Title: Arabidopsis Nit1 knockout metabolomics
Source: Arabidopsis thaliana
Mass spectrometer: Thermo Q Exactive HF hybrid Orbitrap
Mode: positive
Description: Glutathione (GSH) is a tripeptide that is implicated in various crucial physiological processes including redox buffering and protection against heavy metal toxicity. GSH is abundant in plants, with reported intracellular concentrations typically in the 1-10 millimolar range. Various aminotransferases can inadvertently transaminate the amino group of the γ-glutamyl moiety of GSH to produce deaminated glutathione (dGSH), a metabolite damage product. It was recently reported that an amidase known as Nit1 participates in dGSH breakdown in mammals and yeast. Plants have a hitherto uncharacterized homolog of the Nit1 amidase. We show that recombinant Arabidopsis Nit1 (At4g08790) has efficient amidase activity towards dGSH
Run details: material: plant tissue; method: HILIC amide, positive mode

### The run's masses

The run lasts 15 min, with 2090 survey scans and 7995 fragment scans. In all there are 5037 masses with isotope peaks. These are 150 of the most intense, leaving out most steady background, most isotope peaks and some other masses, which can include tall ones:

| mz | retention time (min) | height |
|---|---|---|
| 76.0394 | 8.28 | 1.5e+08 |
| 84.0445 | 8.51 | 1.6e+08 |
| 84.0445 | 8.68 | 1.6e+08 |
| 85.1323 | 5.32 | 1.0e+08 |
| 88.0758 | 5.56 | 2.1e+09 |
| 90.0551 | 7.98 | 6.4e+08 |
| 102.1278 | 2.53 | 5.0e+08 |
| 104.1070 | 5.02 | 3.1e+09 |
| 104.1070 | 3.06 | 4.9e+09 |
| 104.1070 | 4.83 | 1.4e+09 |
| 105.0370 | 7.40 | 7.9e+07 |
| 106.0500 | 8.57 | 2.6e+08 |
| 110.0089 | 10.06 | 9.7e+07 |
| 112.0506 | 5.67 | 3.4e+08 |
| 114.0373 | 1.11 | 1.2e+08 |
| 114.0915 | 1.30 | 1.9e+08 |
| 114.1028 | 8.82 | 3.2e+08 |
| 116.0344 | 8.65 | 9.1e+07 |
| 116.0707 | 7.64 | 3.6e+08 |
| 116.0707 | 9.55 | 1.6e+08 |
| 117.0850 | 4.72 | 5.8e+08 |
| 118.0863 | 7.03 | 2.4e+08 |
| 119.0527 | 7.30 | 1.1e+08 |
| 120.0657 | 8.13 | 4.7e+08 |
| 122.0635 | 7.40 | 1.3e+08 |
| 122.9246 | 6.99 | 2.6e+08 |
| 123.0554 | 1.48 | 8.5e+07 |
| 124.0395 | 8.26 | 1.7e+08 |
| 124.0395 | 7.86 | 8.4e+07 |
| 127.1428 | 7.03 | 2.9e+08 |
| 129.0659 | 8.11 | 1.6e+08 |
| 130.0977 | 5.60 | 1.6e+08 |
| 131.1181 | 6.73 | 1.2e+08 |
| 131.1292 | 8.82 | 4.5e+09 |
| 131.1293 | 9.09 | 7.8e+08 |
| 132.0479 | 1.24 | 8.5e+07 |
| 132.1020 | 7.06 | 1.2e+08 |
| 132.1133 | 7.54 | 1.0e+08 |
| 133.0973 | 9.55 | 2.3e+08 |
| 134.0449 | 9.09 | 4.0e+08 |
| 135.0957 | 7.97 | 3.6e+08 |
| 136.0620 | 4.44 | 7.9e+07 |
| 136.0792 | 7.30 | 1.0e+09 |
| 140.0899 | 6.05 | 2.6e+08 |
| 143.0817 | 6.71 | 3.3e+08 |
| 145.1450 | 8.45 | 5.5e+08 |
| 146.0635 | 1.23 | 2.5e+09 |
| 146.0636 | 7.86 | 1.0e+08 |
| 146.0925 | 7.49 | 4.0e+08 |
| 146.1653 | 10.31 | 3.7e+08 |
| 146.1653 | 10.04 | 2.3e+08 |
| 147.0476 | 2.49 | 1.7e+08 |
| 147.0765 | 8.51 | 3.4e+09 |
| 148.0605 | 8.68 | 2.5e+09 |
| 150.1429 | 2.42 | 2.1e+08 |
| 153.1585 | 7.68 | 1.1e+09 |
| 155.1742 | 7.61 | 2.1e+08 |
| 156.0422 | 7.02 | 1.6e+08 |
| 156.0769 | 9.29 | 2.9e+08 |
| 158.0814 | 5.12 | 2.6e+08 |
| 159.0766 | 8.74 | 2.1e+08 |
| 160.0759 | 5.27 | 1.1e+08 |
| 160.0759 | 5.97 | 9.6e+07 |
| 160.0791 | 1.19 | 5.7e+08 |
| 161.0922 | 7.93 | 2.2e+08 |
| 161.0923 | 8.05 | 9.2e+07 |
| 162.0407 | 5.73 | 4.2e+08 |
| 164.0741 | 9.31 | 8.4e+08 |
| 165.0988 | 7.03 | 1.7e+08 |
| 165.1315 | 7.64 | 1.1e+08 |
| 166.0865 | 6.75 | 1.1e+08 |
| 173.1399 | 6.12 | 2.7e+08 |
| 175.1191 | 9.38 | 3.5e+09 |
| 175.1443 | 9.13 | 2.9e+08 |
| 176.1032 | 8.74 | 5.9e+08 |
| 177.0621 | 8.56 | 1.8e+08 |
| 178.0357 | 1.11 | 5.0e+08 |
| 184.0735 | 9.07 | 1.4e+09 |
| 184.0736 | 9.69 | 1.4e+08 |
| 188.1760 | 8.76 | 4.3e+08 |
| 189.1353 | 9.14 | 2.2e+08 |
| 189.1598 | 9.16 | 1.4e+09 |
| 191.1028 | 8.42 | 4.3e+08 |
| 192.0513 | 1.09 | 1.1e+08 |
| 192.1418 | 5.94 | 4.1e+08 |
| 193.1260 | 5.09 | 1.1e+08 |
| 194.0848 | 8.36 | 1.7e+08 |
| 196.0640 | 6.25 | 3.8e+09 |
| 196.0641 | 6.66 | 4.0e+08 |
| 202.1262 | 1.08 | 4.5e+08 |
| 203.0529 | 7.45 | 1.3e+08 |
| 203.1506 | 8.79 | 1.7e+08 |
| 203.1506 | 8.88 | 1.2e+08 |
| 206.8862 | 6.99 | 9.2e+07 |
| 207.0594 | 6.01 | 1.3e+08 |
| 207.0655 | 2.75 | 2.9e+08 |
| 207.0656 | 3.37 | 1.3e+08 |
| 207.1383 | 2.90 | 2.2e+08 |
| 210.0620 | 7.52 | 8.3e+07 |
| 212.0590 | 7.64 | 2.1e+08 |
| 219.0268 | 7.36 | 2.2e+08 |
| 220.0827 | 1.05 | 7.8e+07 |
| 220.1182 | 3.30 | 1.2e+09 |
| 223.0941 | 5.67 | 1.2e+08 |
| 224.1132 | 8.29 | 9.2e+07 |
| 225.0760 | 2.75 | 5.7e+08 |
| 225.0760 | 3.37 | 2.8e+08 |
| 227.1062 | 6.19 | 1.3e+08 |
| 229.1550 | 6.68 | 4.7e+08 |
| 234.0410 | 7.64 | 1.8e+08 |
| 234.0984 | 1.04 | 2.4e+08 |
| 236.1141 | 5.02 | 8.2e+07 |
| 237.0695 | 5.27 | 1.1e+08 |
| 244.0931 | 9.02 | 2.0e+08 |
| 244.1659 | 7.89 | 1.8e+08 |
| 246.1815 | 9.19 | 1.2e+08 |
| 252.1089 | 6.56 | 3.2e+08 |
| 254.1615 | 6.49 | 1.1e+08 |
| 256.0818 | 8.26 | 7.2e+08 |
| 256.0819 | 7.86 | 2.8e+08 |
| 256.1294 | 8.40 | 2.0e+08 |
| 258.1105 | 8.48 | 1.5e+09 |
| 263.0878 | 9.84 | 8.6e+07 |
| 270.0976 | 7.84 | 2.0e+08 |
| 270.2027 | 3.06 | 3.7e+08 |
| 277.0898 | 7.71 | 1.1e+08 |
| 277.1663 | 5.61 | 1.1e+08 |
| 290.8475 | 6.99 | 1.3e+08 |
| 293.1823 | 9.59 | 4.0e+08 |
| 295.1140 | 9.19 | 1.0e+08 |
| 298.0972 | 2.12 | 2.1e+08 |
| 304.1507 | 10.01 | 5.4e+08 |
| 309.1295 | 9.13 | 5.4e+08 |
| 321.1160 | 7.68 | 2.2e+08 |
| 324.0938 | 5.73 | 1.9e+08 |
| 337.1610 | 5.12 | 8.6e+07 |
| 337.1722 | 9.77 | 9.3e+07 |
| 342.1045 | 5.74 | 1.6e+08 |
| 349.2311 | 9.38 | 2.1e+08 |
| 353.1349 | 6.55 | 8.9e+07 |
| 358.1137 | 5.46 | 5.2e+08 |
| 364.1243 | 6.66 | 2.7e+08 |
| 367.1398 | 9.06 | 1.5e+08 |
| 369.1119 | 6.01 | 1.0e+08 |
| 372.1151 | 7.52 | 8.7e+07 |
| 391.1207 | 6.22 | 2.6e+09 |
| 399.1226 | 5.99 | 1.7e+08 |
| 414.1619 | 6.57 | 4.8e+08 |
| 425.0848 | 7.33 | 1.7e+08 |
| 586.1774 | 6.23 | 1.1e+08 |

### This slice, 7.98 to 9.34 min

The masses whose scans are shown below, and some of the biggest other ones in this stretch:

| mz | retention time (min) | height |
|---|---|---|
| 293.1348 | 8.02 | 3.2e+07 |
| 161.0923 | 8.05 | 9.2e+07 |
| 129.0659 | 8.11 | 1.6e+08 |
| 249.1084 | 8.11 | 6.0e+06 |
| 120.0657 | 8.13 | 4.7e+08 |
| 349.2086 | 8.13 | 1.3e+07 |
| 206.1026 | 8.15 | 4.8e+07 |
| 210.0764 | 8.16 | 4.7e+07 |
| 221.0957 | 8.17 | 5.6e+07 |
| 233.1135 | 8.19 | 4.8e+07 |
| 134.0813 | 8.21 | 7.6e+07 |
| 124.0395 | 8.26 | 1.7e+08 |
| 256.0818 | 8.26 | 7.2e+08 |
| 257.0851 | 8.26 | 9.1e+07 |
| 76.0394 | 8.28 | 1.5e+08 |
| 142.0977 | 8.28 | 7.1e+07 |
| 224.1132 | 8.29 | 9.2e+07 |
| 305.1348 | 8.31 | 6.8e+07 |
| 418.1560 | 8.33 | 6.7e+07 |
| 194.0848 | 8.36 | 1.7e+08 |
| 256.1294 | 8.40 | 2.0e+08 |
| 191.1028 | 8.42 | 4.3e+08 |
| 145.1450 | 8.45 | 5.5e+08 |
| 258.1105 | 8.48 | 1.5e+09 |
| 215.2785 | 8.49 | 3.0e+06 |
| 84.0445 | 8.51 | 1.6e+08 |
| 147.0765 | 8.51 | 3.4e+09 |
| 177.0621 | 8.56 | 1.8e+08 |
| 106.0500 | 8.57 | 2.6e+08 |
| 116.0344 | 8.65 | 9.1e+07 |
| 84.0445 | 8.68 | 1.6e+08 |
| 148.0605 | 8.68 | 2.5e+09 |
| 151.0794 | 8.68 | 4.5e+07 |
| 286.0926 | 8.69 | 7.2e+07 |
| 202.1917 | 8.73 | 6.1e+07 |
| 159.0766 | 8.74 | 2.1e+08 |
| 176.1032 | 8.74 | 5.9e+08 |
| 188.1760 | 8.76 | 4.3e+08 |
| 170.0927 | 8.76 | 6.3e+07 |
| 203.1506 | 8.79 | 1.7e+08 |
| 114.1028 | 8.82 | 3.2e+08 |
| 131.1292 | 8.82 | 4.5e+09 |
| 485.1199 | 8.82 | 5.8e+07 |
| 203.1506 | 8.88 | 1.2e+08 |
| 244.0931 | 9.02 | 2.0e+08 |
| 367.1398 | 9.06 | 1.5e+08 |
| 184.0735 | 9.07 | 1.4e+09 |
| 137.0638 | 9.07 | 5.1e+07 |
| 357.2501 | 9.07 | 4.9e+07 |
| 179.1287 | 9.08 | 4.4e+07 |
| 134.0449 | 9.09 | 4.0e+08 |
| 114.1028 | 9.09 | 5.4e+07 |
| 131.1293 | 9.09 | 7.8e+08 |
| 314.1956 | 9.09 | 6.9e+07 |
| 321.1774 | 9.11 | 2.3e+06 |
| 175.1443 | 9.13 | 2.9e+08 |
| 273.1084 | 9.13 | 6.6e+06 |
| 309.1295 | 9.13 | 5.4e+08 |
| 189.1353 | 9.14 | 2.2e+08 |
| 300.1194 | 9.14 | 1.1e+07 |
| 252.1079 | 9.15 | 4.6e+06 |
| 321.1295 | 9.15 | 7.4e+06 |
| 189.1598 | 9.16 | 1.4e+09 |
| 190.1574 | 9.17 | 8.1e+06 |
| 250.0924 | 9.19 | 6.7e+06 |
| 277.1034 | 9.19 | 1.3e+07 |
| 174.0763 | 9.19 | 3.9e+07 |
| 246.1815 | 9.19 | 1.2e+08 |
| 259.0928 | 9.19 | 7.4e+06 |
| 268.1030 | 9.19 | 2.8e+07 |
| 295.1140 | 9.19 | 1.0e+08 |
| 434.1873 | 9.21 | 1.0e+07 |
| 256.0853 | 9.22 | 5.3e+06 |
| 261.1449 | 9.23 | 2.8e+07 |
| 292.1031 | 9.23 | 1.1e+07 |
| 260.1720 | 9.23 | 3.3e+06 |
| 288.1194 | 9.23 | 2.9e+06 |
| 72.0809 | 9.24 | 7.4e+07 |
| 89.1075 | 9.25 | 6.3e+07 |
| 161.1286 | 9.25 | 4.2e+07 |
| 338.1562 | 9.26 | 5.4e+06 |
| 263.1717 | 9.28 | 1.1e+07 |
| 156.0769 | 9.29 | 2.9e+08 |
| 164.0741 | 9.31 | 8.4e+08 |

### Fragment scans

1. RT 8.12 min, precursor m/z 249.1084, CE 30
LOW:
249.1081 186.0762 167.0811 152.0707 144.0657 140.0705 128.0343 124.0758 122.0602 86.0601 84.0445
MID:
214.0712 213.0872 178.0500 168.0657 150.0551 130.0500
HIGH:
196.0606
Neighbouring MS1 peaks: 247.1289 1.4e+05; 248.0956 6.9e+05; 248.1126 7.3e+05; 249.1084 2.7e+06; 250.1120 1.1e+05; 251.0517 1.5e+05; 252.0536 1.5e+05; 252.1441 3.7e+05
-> Ion C9H17N2O6+, likely [M+H]+ of C9H16N2O6; structure open. Estimated probability 0.99. Likely class: Carboxylic acids and derivatives.
Peaks:
84.0445 = C4H6NO+ loss of C5H11NO5
86.0601 = C4H8NO+ loss of C5H9NO5
122.0602 = C7H8NO+
124.0758 = C7H10NO+ loss of C2H7NO5
128.0343 = C5H6NO3+ loss of C4H11NO3
130.0500 = C5H8NO3+ loss of C4H9NO3
140.0705 = C7H10NO2+ loss of C2H7NO4
144.0657 = C6H10NO3+ loss of C3H7NO3
150.0551 = C8H8NO2+
152.0707 = C8H10NO2+
167.0811 = C8H11N2O2+
168.0657 = C8H10NO3+
178.0500 = C9H8NO3+
186.0762 = C8H12NO4+ loss of CH5NO2
196.0606 = C9H10NO4+ loss of 2 H2O + NH3
213.0872 = C9H13N2O4+ loss of 2 H2O
214.0712 = C9H12NO5+ loss of H2O + NH3
249.1081 = precursor

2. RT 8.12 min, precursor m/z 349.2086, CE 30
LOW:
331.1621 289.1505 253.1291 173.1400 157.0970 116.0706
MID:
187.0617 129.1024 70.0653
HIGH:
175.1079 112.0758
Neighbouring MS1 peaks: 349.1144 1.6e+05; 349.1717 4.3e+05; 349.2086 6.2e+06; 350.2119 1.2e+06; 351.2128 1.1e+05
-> The ion is C14H29N4O6+. Estimated probability 0.99.
Peaks:
70.0653 = C4H8N+
112.0758 = C6H10NO+
116.0706 = C5H10NO2+
129.1024 = C6H13N2O+
175.1079 = C7H15N2O3+ loss of C7H14N2O3
187.0617 = C9H7N4O+
289.1505 = C11H21N4O5+ loss of C3H8O

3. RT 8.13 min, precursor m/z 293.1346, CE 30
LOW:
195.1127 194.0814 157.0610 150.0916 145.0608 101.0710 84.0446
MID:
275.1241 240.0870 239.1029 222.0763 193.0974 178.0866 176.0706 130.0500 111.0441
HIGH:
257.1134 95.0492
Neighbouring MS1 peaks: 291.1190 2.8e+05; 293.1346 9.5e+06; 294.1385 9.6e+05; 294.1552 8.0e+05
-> Ion C11H21N2O7+, likely [M+H]+ of C11H20N2O7; structure open. Estimated probability 0.98.
Peaks:
84.0446 = C4H6NO+
95.0492 = C6H7O+ loss of C5H14N2O6
101.0710 = C4H9N2O+ loss of C7H12O6
111.0441 = C6H7O2+ loss of C5H14N2O5
130.0500 = C5H8NO3+ loss of C6H13NO4
145.0608 = C5H9N2O3+ loss of C6H12O4
150.0916 = C9H12NO+
157.0610 = C6H9N2O3+ loss of C5H12O4
176.0706 = C10H10NO2+
178.0866 = C10H12NO2+
193.0974 = C10H13N2O2+
194.0814 = C10H12NO3+
195.1127 = C10H15N2O2+
222.0763 = C11H12NO4+
239.1029 = C11H15N2O4+ loss of 3 H2O
240.0870 = C11H14NO5+ loss of 2 H2O + NH3
257.1134 = C11H17N2O5+ loss of 2 H2O
275.1241 = C11H19N2O6+ loss of H2O

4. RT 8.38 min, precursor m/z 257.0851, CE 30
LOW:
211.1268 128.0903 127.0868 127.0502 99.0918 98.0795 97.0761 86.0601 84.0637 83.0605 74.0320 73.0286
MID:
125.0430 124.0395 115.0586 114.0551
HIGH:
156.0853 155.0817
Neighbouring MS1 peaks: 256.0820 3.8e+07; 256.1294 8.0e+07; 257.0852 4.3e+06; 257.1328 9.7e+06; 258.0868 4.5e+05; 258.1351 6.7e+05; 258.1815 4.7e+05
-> The ion is C11H14NO6+. The selected precursor is its M+1 isotope peak. The spectrum may be mixed.

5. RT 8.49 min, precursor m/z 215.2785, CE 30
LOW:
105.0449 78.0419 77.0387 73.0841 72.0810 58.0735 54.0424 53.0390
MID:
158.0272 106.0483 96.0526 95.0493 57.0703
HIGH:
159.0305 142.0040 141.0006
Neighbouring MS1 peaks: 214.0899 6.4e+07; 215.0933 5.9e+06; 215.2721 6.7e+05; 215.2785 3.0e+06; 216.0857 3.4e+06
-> No confident formula. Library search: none. The spectrum may be mixed.

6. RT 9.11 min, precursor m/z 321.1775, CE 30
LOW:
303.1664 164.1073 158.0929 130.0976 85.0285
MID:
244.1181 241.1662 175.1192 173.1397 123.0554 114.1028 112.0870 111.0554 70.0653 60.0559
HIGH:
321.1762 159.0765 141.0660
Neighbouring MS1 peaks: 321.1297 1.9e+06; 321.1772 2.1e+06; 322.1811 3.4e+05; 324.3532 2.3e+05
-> Best ion formula, uncertain: C12H25N4O6+. Estimated probability 0.59.
Peaks:
70.0653 = C4H8N+
85.0285 = C4H5O2+
111.0554 = C5H7N2O+
112.0870 = C5H10N3+
114.1028 = C5H12N3+
123.0554 = C6H7N2O+
130.0976 = C5H12N3O+ loss of C7H13NO5
141.0660 = C6H9N2O2+ loss of C6H16N2O4
158.0929 = C6H12N3O2+ loss of C6H13NO4
159.0765 = C6H11N2O3+ loss of C6H14N2O3
164.1073 = C10H14NO+
173.1397 = C7H17N4O+ loss of C5H8O5
175.1192 = C6H15N4O2+ loss of C6H10O4
241.1662 = C11H21N4O2+ loss of CH4O4
244.1181 = C11H18NO5+ loss of CH7N3O
303.1664 = C12H23N4O5+ loss of H2O
321.1762 = precursor

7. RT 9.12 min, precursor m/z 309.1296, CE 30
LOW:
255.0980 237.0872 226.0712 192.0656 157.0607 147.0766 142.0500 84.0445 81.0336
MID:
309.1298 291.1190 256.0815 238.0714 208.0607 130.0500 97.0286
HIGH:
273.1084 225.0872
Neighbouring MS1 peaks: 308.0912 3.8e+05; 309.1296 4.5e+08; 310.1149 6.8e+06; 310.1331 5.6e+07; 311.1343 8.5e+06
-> Ion C11H21N2O8+, likely [M+H]+ of C11H20N2O8; structure open. Estimated probability 1.00.
Candidates for C11H20N2O8 [M+H]+, with the chance of each:
NC(=O)CCC(NCC(=O)C(O)C(O)C(O)CO)C(=O)O: 45%
NC(=O)CCC(NC(C=O)C(O)C(O)C(O)CO)C(=O)O (in silico): 3%
not listed: 52%
Peaks:
81.0336 = C5H5O+
84.0445 = C4H6NO+
97.0286 = C5H5O2+
130.0500 = C5H8NO3+ loss of C6H13NO5
142.0500 = C6H8NO3+ loss of C5H13NO5
147.0766 = C5H11N2O3+ loss of C6H10O5
157.0607 = C6H9N2O3+ loss of C5H12O5
192.0656 = C10H10NO3+
208.0607 = C10H10NO4+
225.0872 = C10H13N2O4+
226.0712 = C10H12NO5+
237.0872 = C11H13N2O4+
238.0714 = C11H12NO5+
255.0980 = C11H15N2O5+ loss of 3 H2O
256.0815 = C11H14NO6+ loss of 2 H2O + NH3
273.1084 = C11H17N2O6+ loss of 2 H2O
291.1190 = C11H19N2O7+ loss of H2O
309.1298 = precursor

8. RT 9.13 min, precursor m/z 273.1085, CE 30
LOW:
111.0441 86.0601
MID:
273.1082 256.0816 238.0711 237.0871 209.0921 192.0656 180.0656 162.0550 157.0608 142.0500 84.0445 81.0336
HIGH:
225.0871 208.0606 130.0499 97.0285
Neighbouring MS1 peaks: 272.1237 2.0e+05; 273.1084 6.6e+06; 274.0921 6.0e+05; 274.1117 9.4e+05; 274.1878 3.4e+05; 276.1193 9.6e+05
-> Appears at about the same time as scan 7, and the two masses fit one molecule, C11H20N2O8, as [M+H]+ there and [M+H-2H2O]+ here. That would make the ion C11H17N2O6+.
Peaks:
81.0336 = C5H5O+ loss of C6H12N2O5
84.0445 = C4H6NO+ loss of C7H11NO5
86.0601 = C4H8NO+ loss of C7H9NO5
97.0285 = C5H5O2+ loss of C6H12N2O4
111.0441 = C6H7O2+ loss of C5H10N2O4
130.0499 = C5H8NO3+ loss of C6H9NO3
142.0500 = C6H8NO3+ loss of C5H9NO3
157.0608 = C6H9N2O3+ loss of C5H8O3
162.0550 = C9H8NO2+
180.0656 = C9H10NO3+ loss of C2H7NO3
192.0656 = C10H10NO3+
208.0606 = C10H10NO4+
209.0921 = C10H13N2O3+ loss of CH2O2 + H2O
225.0871 = C10H13N2O4+ loss of CH4O2
237.0871 = C11H13N2O4+ loss of 2 H2O
238.0711 = C11H12NO5+ loss of H2O + NH3
256.0816 = C11H14NO6+ loss of NH3
273.1082 = precursor

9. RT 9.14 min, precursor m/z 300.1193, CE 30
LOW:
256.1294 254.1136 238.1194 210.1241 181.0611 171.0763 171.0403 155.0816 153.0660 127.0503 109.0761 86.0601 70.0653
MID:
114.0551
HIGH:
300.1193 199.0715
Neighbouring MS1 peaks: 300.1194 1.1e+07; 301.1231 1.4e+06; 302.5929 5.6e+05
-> Ion C12H18N3O6+, likely [M+H]+ of C12H17N3O6; structure open. Estimated probability 0.89.
Peaks:
114.0551 = C5H8NO2+ loss of C7H10N2O4
155.0816 = C7H11N2O2+ loss of C5H7NO4
199.0715 = C8H11N2O4+ loss of C4H7NO2
300.1193 = precursor

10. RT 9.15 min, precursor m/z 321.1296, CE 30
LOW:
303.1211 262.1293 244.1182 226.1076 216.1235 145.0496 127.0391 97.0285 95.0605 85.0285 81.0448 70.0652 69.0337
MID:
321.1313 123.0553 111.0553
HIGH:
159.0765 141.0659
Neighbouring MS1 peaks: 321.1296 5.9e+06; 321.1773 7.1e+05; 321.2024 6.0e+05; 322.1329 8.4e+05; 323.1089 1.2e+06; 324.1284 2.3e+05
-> Ion C12H21N2O8+, likely [M+H]+ of C12H20N2O8; structure open. Estimated probability 1.00.
Peaks:
85.0285 = C4H5O2+
111.0553 = C5H7N2O+
123.0553 = C6H7N2O+ loss of C6H14O7
141.0659 = C6H9N2O2+ loss of C6H12O6
159.0765 = C6H11N2O3+ loss of C6H10O5
244.1182 = C11H18NO5+ loss of CH3NO3
321.1313 = precursor

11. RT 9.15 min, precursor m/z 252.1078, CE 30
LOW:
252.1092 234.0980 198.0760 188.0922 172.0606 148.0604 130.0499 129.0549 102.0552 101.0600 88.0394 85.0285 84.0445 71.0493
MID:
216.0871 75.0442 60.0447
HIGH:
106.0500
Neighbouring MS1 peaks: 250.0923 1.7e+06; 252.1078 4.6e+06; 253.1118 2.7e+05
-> Ion C9H18NO7+, likely [M+H]+ of C9H17NO7; structure open. Estimated probability 0.97.
Candidates for C9H17NO7 [M+H]+, with the chance of each:
CC1OC(NC(CO)C(=O)O)C(O)C(O)C1O: 38%
CC1OC(OCC(N)C(=O)O)C(O)C(O)C1O: 13%
not listed: 49%
Peaks:
60.0447 = C2H6NO+ loss of C7H12O6
75.0442 = C3H7O2+ loss of C6H11NO5
85.0285 = C4H5O2+ loss of C5H13NO5
88.0394 = C3H6NO2+ loss of C6H12O5
102.0552 = C4H8NO2+ loss of C5H10O5
106.0500 = C3H8NO3+ loss of C6H10O4
130.0499 = C5H8NO3+ loss of C4H10O4
148.0604 = C5H10NO4+ loss of C4H8O3
172.0606 = C7H10NO4+
198.0760 = C9H12NO4+ loss of 3 H2O
216.0871 = C9H14NO5+ loss of 2 H2O
234.0980 = C9H16NO6+ loss of H2O
252.1092 = precursor

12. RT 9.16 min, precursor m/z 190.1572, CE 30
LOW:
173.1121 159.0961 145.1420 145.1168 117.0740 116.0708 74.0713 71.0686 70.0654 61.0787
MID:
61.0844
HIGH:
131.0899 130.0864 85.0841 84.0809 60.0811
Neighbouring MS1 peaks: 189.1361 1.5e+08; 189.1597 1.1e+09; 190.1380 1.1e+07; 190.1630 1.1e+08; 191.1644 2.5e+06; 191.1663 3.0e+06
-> Fragments with one fitting formula: 84.0809 C5H10N+, 60.0811 C3H10N+. Often a marker: 84.0809 (lysine or pipecolate immonium); isomers are possible. No confident formula. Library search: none. The spectrum may be mixed.

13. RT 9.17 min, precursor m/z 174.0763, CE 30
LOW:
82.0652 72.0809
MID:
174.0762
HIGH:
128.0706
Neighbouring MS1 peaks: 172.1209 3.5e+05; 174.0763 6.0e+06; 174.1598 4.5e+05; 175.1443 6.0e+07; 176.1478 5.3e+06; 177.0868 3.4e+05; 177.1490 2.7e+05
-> Ion C7H12NO4+, likely [M+H]+ of C7H11NO4; structure open. Estimated probability 0.91. Likely class: Carboxylic acids and derivatives.
Candidates for C7H11NO4 [M+H]+, with the chance of each:
2,6-Piperidinedicarboxylic acid, O=C(O)C1CCCC(C(=O)O)N1: 14%
3-methylpyrrolidine-2,5-dicarboxylic acid, CC1CC(C(=O)O)NC1C(=O)O: 4%
CC1(C(=O)O)CCC(C(=O)O)N1 (in silico): 3%
not listed: 79%
Peaks:
82.0652 = C5H8N+ loss of C2H4O4
128.0706 = C6H10NO2+ loss of CH2O2
174.0762 = precursor

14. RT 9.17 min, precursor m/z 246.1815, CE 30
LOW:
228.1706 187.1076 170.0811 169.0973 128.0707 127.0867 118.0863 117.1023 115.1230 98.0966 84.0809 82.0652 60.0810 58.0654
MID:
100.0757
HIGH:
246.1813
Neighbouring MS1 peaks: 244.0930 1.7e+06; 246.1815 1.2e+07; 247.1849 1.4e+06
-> Ion C11H24N3O3+, likely [M]+ of C11H24N3O3; structure open. Estimated probability 0.71.
Candidates for C11H24N3O3 [M]+, with the chance of each:
C[N+](C)(C)CC(=O)NCCCCC(N)C(=O)O: 22%
C[N+](C)(C)CC(=O)NC(CCCCN)C(=O)O (in silico): 12%
not listed: 66%
Peaks:
58.0654 = C3H8N+ loss of C8H16N2O3
60.0810 = C3H10N+ loss of C8H14N2O3
100.0757 = C5H10NO+ loss of C6H14N2O2
117.1023 = C5H13N2O+ loss of C6H11NO2
118.0863 = C5H12NO2+ loss of C6H12N2O
246.1813 = precursor

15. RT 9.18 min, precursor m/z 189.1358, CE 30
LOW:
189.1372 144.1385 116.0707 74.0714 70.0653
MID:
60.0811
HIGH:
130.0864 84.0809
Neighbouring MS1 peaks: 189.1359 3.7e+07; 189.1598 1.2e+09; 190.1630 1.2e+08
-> The ion is C7H17N4O2+. Estimated probability 1.00.
Peaks:
60.0811 = C3H10N+ loss of C4H7N3O2
84.0809 = C5H10N+ loss of C2H7N3O2
130.0864 = C6H12NO2+ loss of CH5N3

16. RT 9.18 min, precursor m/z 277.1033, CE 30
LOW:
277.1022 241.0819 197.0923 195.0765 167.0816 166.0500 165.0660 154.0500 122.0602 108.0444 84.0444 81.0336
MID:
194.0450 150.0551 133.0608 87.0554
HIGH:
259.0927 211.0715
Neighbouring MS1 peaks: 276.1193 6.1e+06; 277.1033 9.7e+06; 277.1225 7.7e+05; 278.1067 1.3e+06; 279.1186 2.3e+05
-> The ion is C10H17N2O7+. Estimated probability 0.98.
Candidates for C10H18N2O8 [M+H-H2O]+, with the chance of each:
Fructose-asparagine, NC(=O)CC(NCC(=O)C(O)C(O)C(O)CO)C(=O)O: 36%
NC(=O)CC(NC(C=O)C(O)C(O)C(O)CO)C(=O)O (in silico): 3%
not listed: 61%
Peaks:
81.0336 = C5H5O+ loss of C5H12N2O6
84.0444 = C4H6NO+ loss of C6H11NO6
87.0554 = C3H7N2O+ loss of C7H10O6
108.0444 = C6H6NO+ loss of C4H11NO6
122.0602 = C7H8NO+ loss of C3H9NO6
133.0608 = C4H9N2O3+ loss of C6H8O4
150.0551 = C8H8NO2+
165.0660 = C8H9N2O2+
166.0500 = C8H8NO3+
167.0816 = C8H11N2O2+ loss of C2H6O5
194.0450 = C9H8NO4+
195.0765 = C9H11N2O3+
197.0923 = C9H13N2O3+ loss of CH4O4
211.0715 = C9H11N2O4+
241.0819 = C10H13N2O5+ loss of 2 H2O
259.0927 = C10H15N2O6+ loss of H2O
277.1022 = precursor

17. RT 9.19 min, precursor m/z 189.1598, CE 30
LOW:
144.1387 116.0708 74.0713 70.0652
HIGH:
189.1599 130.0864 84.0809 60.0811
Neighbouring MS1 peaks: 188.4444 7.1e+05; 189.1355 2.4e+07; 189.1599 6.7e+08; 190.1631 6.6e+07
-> The ion is C9H21N2O2+. Estimated probability 1.00. Likely class: Carboxylic acids and derivatives.
Peaks:
60.0811 = C3H10N+ loss of C6H11NO2
84.0809 = C5H10N+ loss of C4H11NO2
130.0864 = C6H12NO2+ loss of C3H9N
189.1599 = precursor

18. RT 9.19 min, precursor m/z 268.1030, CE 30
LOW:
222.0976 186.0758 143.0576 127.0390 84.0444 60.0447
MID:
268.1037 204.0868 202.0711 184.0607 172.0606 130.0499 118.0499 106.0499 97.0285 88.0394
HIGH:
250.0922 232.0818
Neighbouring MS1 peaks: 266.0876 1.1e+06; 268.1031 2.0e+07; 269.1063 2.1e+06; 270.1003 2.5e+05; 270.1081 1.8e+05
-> Ion C9H18NO8+, likely [M+H]+ of C9H17NO8; structure open. Estimated probability 1.00.
Candidates for C9H17NO8 [M+H]+, with the chance of each:
N-(1-Deoxy-1-fructosyl)serine, O=C(O)C(CO)NCC1(O)OC(CO)C(O)C1O: 11%
not listed: 89%
Peaks:
60.0447 = C2H6NO+
84.0444 = C4H6NO+ loss of C5H12O7
88.0394 = C3H6NO2+ loss of C6H12O6
97.0285 = C5H5O2+
106.0499 = C3H8NO3+ loss of C6H10O5
118.0499 = C4H8NO3+ loss of C5H10O5
127.0390 = C6H7O3+
130.0499 = C5H8NO3+ loss of C4H10O5
172.0606 = C7H10NO4+
184.0607 = C8H10NO4+
186.0758 = C8H12NO4+
202.0711 = C8H12NO5+
204.0868 = C8H14NO5+ loss of CH2O2 + H2O
222.0976 = C8H16NO6+ loss of CH2O2
232.0818 = C9H14NO6+ loss of 2 H2O
250.0922 = C9H16NO7+ loss of H2O
268.1037 = precursor

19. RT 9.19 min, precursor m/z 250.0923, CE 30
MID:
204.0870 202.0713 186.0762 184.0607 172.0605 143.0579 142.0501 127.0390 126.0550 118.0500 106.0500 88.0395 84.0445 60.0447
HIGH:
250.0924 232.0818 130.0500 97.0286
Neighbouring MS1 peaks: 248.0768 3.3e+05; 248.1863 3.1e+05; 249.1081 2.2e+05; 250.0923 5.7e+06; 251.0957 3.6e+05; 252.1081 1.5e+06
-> Elutes with scan 18, and together they fit one molecule, C9H17NO8, as [M+H]+ there and [M+H-H2O]+ here. So this ion is probably C9H16NO7+.
Candidates for C9H17NO8 [M+H-H2O]+, with the chance of each:
N-(1-Deoxy-1-fructosyl)serine, O=C(O)C(CO)NCC1(O)OC(CO)C(O)C1O: 6%
O=C(O)C(CO)NCC(=O)C(O)C(O)C(O)CO: 5%
O=C(O)C(CO)NCC1(O)OCC(O)C(O)C1O: 5%
O=CC(NC(CO)C(=O)O)C(O)C(O)C(O)CO (in silico): 3%
not listed: 81%
Peaks:
60.0447 = C2H6NO+ loss of C7H10O6
84.0445 = C4H6NO+ loss of C5H10O6
88.0395 = C3H6NO2+ loss of C6H10O5
97.0286 = C5H5O2+ loss of C4H11NO5
106.0500 = C3H8NO3+ loss of C6H8O4
118.0500 = C4H8NO3+ loss of C5H8O4
126.0550 = C6H8NO2+ loss of C3H8O5
127.0390 = C6H7O3+ loss of C3H9NO4
130.0500 = C5H8NO3+ loss of C4H8O4
142.0501 = C6H8NO3+ loss of C3H8O4
172.0605 = C7H10NO4+ loss of C2H6O3
184.0607 = C8H10NO4+
186.0762 = C8H12NO4+ loss of CH2O2 + H2O
202.0713 = C8H12NO5+ loss of CH4O2
204.0870 = C8H14NO5+ loss of CH2O2
232.0818 = C9H14NO6+ loss of H2O
250.0924 = precursor

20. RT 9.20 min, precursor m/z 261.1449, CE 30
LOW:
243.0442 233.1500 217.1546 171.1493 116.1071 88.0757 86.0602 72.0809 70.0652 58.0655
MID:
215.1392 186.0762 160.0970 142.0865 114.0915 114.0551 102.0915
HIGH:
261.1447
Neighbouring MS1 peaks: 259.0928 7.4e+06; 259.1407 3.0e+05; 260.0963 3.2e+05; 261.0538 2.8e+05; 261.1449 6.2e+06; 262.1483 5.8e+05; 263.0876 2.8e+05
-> Ion C11H21N2O5+, likely [M+H]+ of C11H20N2O5; structure open. Estimated probability 0.97.
Candidates for C11H20N2O5 [M+H]+, with the chance of each:
O=C(O)C(CCN1CCC1C(=O)O)NCCCO (in silico): 16%
not listed: 84%
Peaks:
58.0655 = C3H8N+
70.0652 = C4H8N+ loss of C7H13NO5
72.0809 = C4H10N+ loss of C7H11NO5
86.0602 = C4H8NO+ loss of C7H13NO4
88.0757 = C4H10NO+ loss of C7H11NO4
102.0915 = C5H12NO+ loss of C6H9NO4
114.0551 = C5H8NO2+ loss of C6H13NO3
114.0915 = C6H12NO+ loss of C5H9NO4
116.1071 = C6H14NO+ loss of C5H7NO4
142.0865 = C7H12NO2+ loss of C4H9NO3
160.0970 = C7H14NO3+ loss of C4H7NO2
171.1493 = C9H19N2O+ loss of C2H2O4
186.0762 = C8H12NO4+ loss of C3H9NO
215.1392 = C10H19N2O3+ loss of CH2O2
217.1546 = C10H21N2O3+ loss of CO2
233.1500 = C10H21N2O4+ loss of CO
261.1447 = precursor

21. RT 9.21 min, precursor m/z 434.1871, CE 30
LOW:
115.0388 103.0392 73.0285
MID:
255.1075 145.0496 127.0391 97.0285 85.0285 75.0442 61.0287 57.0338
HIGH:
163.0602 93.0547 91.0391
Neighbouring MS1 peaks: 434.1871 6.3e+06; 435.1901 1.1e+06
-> Ion C15H32NO13+, likely [M+NH4]+ of C15H28O13; structure open. Estimated probability 0.99. Likely class: Glycerolipids.
Candidates for C15H28O13 [M+NH4]+, with the chance of each:
OCC(O)COC1OC(COC2OC(CO)C(O)C(O)C2O)C(O)C(O)C1O: 9%
OCC1OC(OCC(O)COC2OC(CO)C(O)C(O)C2O)C(O)C(O)C1O: 5%
2-(D-glucopyranosyloxy)-3-hydroxypropyl D-galactopyranoside, OCC(COC1OC(CO)C(O)C(O)C1O)OC1OC(CO)C(O)C(O)C1O: 4%
not listed: 82%
Peaks:
57.0338 = C3H5O+
61.0287 = C2H5O2+
73.0285 = C3H5O2+
75.0442 = C3H7O2+
85.0285 = C4H5O2+
91.0391 = C3H7O3+
93.0547 = C3H9O3+
97.0285 = C5H5O2+
115.0388 = C5H7O3+
127.0391 = C6H7O3+
145.0496 = C6H9O4+
163.0602 = C6H11O5+
255.1075 = C9H19O8+ loss of C6H13NO5

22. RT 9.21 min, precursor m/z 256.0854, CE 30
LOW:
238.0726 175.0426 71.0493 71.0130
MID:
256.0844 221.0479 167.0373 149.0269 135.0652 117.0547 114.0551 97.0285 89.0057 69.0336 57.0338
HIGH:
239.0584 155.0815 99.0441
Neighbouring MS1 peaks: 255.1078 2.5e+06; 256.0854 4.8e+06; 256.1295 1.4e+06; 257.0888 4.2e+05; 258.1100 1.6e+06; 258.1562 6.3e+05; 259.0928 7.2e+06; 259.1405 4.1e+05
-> Ion C8H18NO6S+, likely [M+H]+ of C8H17NO6S; structure open. Estimated probability 0.97.
Candidates for C8H17NO6S [M+H]+, with the chance of each:
NC(CSCC(O)C(O)C(O)CO)C(=O)O (in silico): 21%
not listed: 79%
Peaks:
57.0338 = C3H5O+ loss of C5H13NO5S
69.0336 = C4H5O+
71.0130 = C3H3O2+
71.0493 = C4H7O+ loss of C4H11NO5S
89.0057 = C3H5OS+ loss of C5H13NO5
97.0285 = C5H5O2+
99.0441 = C5H7O2+
114.0551 = C5H8NO2+
117.0547 = C5H9O3+ loss of C3H9NO3S
135.0652 = C5H11O4+ loss of C3H7NO2S
149.0269 = C5H9O3S+ loss of C3H9NO3
167.0373 = C5H11O4S+ loss of C3H7NO2
175.0426 = C7H11O3S+
221.0479 = C8H13O5S+ loss of H2O + NH3
239.0584 = C8H15O6S+ loss of NH3
256.0844 = precursor

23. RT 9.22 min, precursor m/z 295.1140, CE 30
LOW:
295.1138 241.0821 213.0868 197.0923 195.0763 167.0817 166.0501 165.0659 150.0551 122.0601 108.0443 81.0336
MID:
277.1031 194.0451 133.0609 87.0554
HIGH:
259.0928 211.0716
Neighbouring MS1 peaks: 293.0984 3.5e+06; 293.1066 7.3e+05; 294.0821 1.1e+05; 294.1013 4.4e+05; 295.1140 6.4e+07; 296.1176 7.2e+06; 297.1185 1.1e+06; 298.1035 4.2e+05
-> Ion C10H19N2O8+, likely [M+H]+ of C10H18N2O8; structure open. Estimated probability 0.99.
Candidates for C10H18N2O8 [M+H]+, with the chance of each:
Fructose-asparagine, NC(=O)CC(NCC(=O)C(O)C(O)C(O)CO)C(=O)O: 31%
NC(=O)CC(NCC1(O)OCC(O)C(O)C1O)C(=O)O: 4%
NC(=O)CC(NC(C=O)C(O)C(O)C(O)CO)C(=O)O (in silico): 4%
not listed: 61%
Peaks:
81.0336 = C5H5O+
87.0554 = C3H7N2O+
108.0443 = C6H6NO+
133.0609 = C4H9N2O3+ loss of C6H10O5
150.0551 = C8H8NO2+
165.0659 = C8H9N2O2+
166.0501 = C8H8NO3+
167.0817 = C8H11N2O2+
194.0451 = C9H8NO4+
195.0763 = C9H11N2O3+
197.0923 = C9H13N2O3+
211.0716 = C9H11N2O4+
213.0868 = C9H13N2O4+
241.0821 = C10H13N2O5+ loss of 3 H2O
259.0928 = C10H15N2O6+ loss of 2 H2O
277.1031 = C10H17N2O7+ loss of H2O
295.1138 = precursor

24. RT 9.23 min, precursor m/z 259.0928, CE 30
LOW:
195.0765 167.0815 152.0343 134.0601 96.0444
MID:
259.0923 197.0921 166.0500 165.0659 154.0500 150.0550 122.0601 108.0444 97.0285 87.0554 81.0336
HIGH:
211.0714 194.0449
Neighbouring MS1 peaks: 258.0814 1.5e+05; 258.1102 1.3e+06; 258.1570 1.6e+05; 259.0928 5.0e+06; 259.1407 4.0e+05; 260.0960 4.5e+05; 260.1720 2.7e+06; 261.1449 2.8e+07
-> Appears at about the same time as scan 23, and the two masses fit one molecule, C10H18N2O8, as [M+H]+ there and [M+H-2H2O]+ here. That would make the ion C10H15N2O6+.
Peaks:
81.0336 = C5H5O+ loss of C5H10N2O5
87.0554 = C3H7N2O+ loss of C7H8O5
96.0444 = C5H6NO+ loss of C5H9NO5
97.0285 = C5H5O2+ loss of C5H10N2O4
108.0444 = C6H6NO+ loss of C4H9NO5
122.0601 = C7H8NO+ loss of C3H7NO5
134.0601 = C8H8NO+ loss of C2H7NO5
150.0550 = C8H8NO2+ loss of C2H7NO4
152.0343 = C7H6NO3+ loss of C3H9NO3
154.0500 = C7H8NO3+ loss of C3H7NO3
165.0659 = C8H9N2O2+ loss of C2H6O4
166.0500 = C8H8NO3+ loss of C2H7NO3
167.0815 = C8H11N2O2+ loss of C2H4O4
194.0449 = C9H8NO4+
195.0765 = C9H11N2O3+ loss of CH2O2 + H2O
197.0921 = C9H13N2O3+ loss of CH2O3
211.0714 = C9H11N2O4+ loss of CH4O2
259.0923 = precursor

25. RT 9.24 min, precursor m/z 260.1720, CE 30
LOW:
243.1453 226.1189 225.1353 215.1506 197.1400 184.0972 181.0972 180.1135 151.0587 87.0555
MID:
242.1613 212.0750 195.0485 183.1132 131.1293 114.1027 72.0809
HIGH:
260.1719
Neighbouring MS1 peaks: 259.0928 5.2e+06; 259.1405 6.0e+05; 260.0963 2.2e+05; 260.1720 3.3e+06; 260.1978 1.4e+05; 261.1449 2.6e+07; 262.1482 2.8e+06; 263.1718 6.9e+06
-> Ion C10H22N5O3+, likely [M+H]+ of C10H21N5O3; structure open. Estimated probability 1.00.
Candidates for C10H21N5O3 [M+H]+, with the chance of each:
N=C(N)NCCCCNC(=O)CCC(N)C(=O)O (in silico): 22%
not listed: 78%
Peaks:
72.0809 = C4H10N+ loss of C6H12N4O3
87.0555 = C3H7N2O+ loss of C7H15N3O2
114.1027 = C5H12N3+ loss of C5H10N2O3
131.1293 = C5H15N4+ loss of C5H7NO3
180.1135 = C9H14N3O+
181.0972 = C9H13N2O2+
183.1132 = C9H15N2O2+ loss of CH7N3O
197.1400 = C9H17N4O+ loss of CH5NO2
215.1506 = C9H19N4O2+ loss of CH3NO
225.1353 = C10H17N4O2+ loss of H2O + NH3
242.1613 = C10H20N5O2+ loss of H2O
243.1453 = C10H19N4O3+ loss of NH3
260.1719 = precursor

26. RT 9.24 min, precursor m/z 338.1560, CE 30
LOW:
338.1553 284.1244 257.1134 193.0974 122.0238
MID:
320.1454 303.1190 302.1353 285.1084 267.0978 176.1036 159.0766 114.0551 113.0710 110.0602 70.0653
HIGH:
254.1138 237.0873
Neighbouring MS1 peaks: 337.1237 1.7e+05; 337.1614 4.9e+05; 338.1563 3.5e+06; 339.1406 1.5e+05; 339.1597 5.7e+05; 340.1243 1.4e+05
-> Ion C12H24N3O8+, likely [M+H]+ of C12H23N3O8; structure open. Estimated probability 1.00.
Candidates for C12H23N3O8 [M+H]+, with the chance of each:
NC(=O)NCCCC(NCC(=O)C(O)C(O)C(O)CO)C(=O)O (in silico): 12%
NC(=O)NCCCC(NCC1(O)OC(CO)C(O)C1O)C(=O)O (in silico): 3%
not listed: 85%
Peaks:
70.0653 = C4H8N+
110.0602 = C6H8NO+
113.0710 = C5H9N2O+
114.0551 = C5H8NO2+
122.0238 = C6H4NO2+
159.0766 = C6H11N2O3+ loss of C6H13NO5
176.1036 = C6H14N3O3+ loss of C6H10O5
193.0974 = C10H13N2O2+
237.0873 = C11H13N2O4+
254.1138 = C11H16N3O4+
257.1134 = C11H17N2O5+
267.0978 = C12H15N2O5+
284.1244 = C12H18N3O5+ loss of 3 H2O
285.1084 = C12H17N2O6+ loss of 2 H2O + NH3
302.1353 = C12H20N3O6+ loss of 2 H2O
303.1190 = C12H19N2O7+ loss of H2O + NH3
320.1454 = C12H22N3O7+ loss of H2O
338.1553 = precursor

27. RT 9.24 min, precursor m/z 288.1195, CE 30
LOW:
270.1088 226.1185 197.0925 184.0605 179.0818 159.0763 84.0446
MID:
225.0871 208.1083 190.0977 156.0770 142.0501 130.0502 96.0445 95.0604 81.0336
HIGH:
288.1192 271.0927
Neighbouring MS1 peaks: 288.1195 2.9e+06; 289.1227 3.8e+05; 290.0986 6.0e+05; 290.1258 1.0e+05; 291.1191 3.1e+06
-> The ion is C11H18N3O6+. Estimated probability 0.99.
Peaks:
81.0336 = C5H5O+
84.0446 = C4H6NO+
95.0604 = C5H7N2+ loss of C6H11NO6
96.0445 = C5H6NO+ loss of C6H12N2O5
130.0502 = C5H8NO3+ loss of C6H10N2O3
142.0501 = C6H8NO3+ loss of C5H10N2O3
156.0770 = C6H10N3O2+ loss of C5H8O4
159.0763 = C6H11N2O3+ loss of C5H7NO3
179.0818 = C9H11N2O2+ loss of C2H7NO4
184.0605 = C8H10NO4+ loss of C3H8N2O2
190.0977 = C10H12N3O+
197.0925 = C9H13N2O3+ loss of C2H5NO3
208.1083 = C10H14N3O2+ loss of CH4O4
225.0871 = C10H13N2O4+ loss of CH5NO2
226.1185 = C10H16N3O3+ loss of CH2O3
270.1088 = C11H16N3O5+ loss of H2O
271.0927 = C11H15N2O6+ loss of NH3
288.1192 = precursor

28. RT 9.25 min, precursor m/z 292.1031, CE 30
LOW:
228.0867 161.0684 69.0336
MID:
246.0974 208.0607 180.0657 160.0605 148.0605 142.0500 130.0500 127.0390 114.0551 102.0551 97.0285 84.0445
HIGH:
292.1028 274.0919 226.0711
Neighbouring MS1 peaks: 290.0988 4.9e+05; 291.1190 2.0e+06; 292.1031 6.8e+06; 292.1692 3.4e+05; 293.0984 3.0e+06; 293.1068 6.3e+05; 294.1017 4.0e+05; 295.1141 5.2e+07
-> The ion is C11H18NO8+. Estimated probability 1.00.
Peaks:
69.0336 = C4H5O+
84.0445 = C4H6NO+
97.0285 = C5H5O2+ loss of C6H13NO6
102.0551 = C4H8NO2+ loss of C7H10O6
114.0551 = C5H8NO2+ loss of C6H10O6
127.0390 = C6H7O3+ loss of C5H11NO5
130.0500 = C5H8NO3+ loss of C6H10O5
142.0500 = C6H8NO3+ loss of C5H10O5
148.0605 = C5H10NO4+ loss of C6H8O4
160.0605 = C6H10NO4+ loss of C5H8O4
180.0657 = C9H10NO3+
208.0607 = C10H10NO4+
226.0711 = C10H12NO5+
228.0867 = C10H14NO5+ loss of CH2O2 + H2O
246.0974 = C10H16NO6+ loss of CH2O2
274.0919 = C11H16NO7+ loss of H2O
292.1028 = precursor

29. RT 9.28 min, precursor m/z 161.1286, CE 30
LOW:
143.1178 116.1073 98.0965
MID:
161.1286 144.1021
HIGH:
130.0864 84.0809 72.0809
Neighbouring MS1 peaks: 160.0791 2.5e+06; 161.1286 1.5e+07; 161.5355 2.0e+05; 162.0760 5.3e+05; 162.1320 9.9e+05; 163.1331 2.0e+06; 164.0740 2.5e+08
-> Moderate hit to N-Methyllysine, CNCCCCC(N)C(=O)O; C7H16N2O2 as [M+H]+. The formula is firmer than the structure.
Peaks:
84.0809 = C5H10N+ loss of C2H7NO2
98.0965 = C6H12N+ loss of CH5NO2
116.1073 = C6H14NO+ loss of CH3NO
130.0864 = C6H12NO2+ loss of CH5N
143.1178 = C7H15N2O+ loss of H2O
144.1021 = C7H14NO2+ loss of NH3
161.1286 = precursor

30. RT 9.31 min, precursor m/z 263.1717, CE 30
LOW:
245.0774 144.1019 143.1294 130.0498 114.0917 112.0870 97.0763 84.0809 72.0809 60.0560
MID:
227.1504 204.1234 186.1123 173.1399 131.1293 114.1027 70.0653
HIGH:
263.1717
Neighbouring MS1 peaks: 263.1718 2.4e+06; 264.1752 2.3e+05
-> Ion C10H23N4O4+, likely [M+H]+ of C10H22N4O4; structure open. Estimated probability 0.93.
Peaks:
70.0653 = C4H8N+ loss of C6H15N3O4
72.0809 = C4H10N+ loss of C6H13N3O4
84.0809 = C5H10N+ loss of C5H13N3O4
97.0763 = C5H9N2+ loss of C5H14N2O4
112.0870 = C5H10N3+ loss of C5H13NO4
114.0917 = C6H12NO+ loss of C4H11N3O3
114.1027 = C5H12N3+ loss of C5H11NO4
130.0498 = C5H8NO3+ loss of C5H15N3O
131.1293 = C5H15N4+ loss of C5H8O4
143.1294 = C6H15N4+ loss of C4H8O4
144.1019 = C7H14NO2+ loss of C3H9N3O2
173.1399 = C7H17N4O+ loss of C3H6O3
186.1123 = C9H16NO3+ loss of CH7N3O
204.1234 = C9H18NO4+ loss of CH5N3
227.1504 = C10H19N4O2+ loss of 2 H2O
263.1717 = precursor

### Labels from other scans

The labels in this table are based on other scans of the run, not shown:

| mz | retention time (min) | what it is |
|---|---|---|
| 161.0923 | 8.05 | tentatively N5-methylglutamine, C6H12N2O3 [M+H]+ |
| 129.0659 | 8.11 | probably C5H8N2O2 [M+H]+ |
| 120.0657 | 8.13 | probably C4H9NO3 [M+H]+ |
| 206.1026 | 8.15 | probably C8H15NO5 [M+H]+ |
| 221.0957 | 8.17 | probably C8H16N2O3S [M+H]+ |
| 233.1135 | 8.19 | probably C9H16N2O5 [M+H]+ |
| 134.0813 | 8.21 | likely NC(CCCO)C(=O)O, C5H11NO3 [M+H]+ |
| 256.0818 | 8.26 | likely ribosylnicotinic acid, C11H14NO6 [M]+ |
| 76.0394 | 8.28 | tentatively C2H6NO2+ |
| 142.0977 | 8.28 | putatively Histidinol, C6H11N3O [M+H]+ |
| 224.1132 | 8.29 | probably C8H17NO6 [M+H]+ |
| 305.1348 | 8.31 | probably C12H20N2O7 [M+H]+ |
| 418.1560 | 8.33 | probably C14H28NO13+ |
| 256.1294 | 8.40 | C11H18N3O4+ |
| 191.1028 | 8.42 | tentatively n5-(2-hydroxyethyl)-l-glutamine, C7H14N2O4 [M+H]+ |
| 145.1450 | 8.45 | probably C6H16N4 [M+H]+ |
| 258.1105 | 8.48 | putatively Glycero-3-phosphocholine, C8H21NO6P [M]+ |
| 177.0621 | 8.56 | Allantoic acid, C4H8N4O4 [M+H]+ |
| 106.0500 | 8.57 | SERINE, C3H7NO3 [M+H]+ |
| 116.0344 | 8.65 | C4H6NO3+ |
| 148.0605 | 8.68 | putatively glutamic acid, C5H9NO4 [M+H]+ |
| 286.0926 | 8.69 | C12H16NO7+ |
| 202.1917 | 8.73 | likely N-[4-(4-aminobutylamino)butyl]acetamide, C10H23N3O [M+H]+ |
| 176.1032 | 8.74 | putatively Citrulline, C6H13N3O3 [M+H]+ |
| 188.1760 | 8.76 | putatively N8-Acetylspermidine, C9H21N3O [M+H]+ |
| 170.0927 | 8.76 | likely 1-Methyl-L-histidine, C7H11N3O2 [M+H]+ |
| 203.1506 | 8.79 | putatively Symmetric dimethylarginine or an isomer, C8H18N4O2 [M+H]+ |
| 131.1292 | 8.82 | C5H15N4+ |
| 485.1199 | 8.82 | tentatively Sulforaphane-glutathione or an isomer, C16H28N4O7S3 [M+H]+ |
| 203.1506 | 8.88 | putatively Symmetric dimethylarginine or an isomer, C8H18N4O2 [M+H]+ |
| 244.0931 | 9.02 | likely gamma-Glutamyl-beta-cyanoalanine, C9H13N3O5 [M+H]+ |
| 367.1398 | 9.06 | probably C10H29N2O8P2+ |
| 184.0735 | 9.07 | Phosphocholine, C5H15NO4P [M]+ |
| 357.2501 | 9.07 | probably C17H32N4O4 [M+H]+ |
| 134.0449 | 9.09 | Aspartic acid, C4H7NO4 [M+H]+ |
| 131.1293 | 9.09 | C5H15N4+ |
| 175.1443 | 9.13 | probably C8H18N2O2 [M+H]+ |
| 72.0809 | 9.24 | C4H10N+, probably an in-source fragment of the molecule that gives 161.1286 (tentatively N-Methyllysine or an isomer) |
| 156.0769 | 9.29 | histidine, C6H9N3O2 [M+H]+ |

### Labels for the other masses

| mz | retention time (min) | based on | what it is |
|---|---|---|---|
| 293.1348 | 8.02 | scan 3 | probably C11H20N2O7 [M+H]+ |
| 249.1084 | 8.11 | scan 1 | probably C9H16N2O6 [M+H]+ |
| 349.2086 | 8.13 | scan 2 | C14H29N4O6+ |
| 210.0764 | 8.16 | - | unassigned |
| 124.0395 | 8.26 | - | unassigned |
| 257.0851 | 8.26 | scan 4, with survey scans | probably an isotope peak of 256.0818 |
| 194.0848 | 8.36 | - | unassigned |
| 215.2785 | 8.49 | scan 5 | unassigned |
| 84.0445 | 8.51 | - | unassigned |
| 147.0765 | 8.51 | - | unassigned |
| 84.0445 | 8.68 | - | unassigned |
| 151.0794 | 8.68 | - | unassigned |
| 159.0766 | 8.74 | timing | probably [M+H-NH3]+ of the molecule that gives 176.1032 (putatively Citrulline) |
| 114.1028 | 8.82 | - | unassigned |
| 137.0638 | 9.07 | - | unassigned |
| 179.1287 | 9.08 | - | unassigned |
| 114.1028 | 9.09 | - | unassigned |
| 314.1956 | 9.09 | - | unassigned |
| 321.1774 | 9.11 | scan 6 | tentatively C12H25N4O6+ |
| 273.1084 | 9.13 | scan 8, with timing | probably [M+H-2H2O]+ of the molecule that gives 309.1295 (C11H20N2O8) |
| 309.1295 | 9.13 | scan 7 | probably C11H20N2O8 [M+H]+ |
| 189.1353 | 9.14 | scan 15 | C7H17N4O2+ |
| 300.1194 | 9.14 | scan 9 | probably C12H17N3O6 [M+H]+ |
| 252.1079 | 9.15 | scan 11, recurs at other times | probably C9H17NO7 [M+H]+ (perhaps background, or a peak's tail) |
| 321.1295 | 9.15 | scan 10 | probably C12H20N2O8 [M+H]+ |
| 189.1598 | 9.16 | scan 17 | C9H21N2O2+ |
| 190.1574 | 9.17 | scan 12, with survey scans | probably an isotope peak of 189.1598 |
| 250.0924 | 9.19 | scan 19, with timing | probably [M+H-H2O]+ of the molecule that gives 268.1030 (C9H17NO8) |
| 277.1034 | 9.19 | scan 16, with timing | probably [M+H-H2O]+ of the molecule that gives 295.1140 (C10H18N2O8) |
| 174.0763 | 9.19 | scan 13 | probably C7H11NO4 [M+H]+ |
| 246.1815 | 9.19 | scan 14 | probably C11H24N3O3 [M]+ |
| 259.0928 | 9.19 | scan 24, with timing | probably [M+H-2H2O]+ of the molecule that gives 295.1140 (C10H18N2O8) |
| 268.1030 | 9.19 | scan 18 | probably C9H17NO8 [M+H]+ |
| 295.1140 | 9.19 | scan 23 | probably C10H18N2O8 [M+H]+ |
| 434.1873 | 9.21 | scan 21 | probably C15H28O13 [M+NH4]+ |
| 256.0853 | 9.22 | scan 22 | probably C8H17NO6S [M+H]+ |
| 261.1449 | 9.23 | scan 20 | probably C11H20N2O5 [M+H]+ |
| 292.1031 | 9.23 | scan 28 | C11H18NO8+ |
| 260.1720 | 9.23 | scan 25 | probably C10H21N5O3 [M+H]+ |
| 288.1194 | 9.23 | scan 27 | C11H18N3O6+ |
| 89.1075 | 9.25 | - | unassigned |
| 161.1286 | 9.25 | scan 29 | tentatively N-Methyllysine or an isomer, C7H16N2O2 [M+H]+ |
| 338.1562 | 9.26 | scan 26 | probably C12H23N3O8 [M+H]+ |
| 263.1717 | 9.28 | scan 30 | probably C10H22N4O4 [M+H]+ |
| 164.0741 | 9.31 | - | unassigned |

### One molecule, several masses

- At 8.74 min, 2 masses probably come from one molecule, putatively Citrulline (C6H13N3O3): 176.1032 [M+H]+ and 159.0766 [M+H-NH3]+.
- At 9.13 min, 2 masses probably come from one molecule, C11H20N2O8: 309.1295 [M+H]+ and 273.1084 [M+H-2H2O]+.
- At 9.19 min, 3 masses probably come from one molecule, C10H18N2O8: 295.1140 [M+H]+, 277.1034 [M+H-H2O]+ and 259.0928 [M+H-2H2O]+.
- At 9.19 min, 2 masses probably come from one molecule, C9H17NO8: 268.1030 [M+H]+ and 250.0924 [M+H-H2O]+.
- At 9.25 min, 2 masses probably come from one molecule, tentatively N-Methyllysine or an isomer (C7H16N2O2): 161.1286 [M+H]+ and 72.0809 fragment.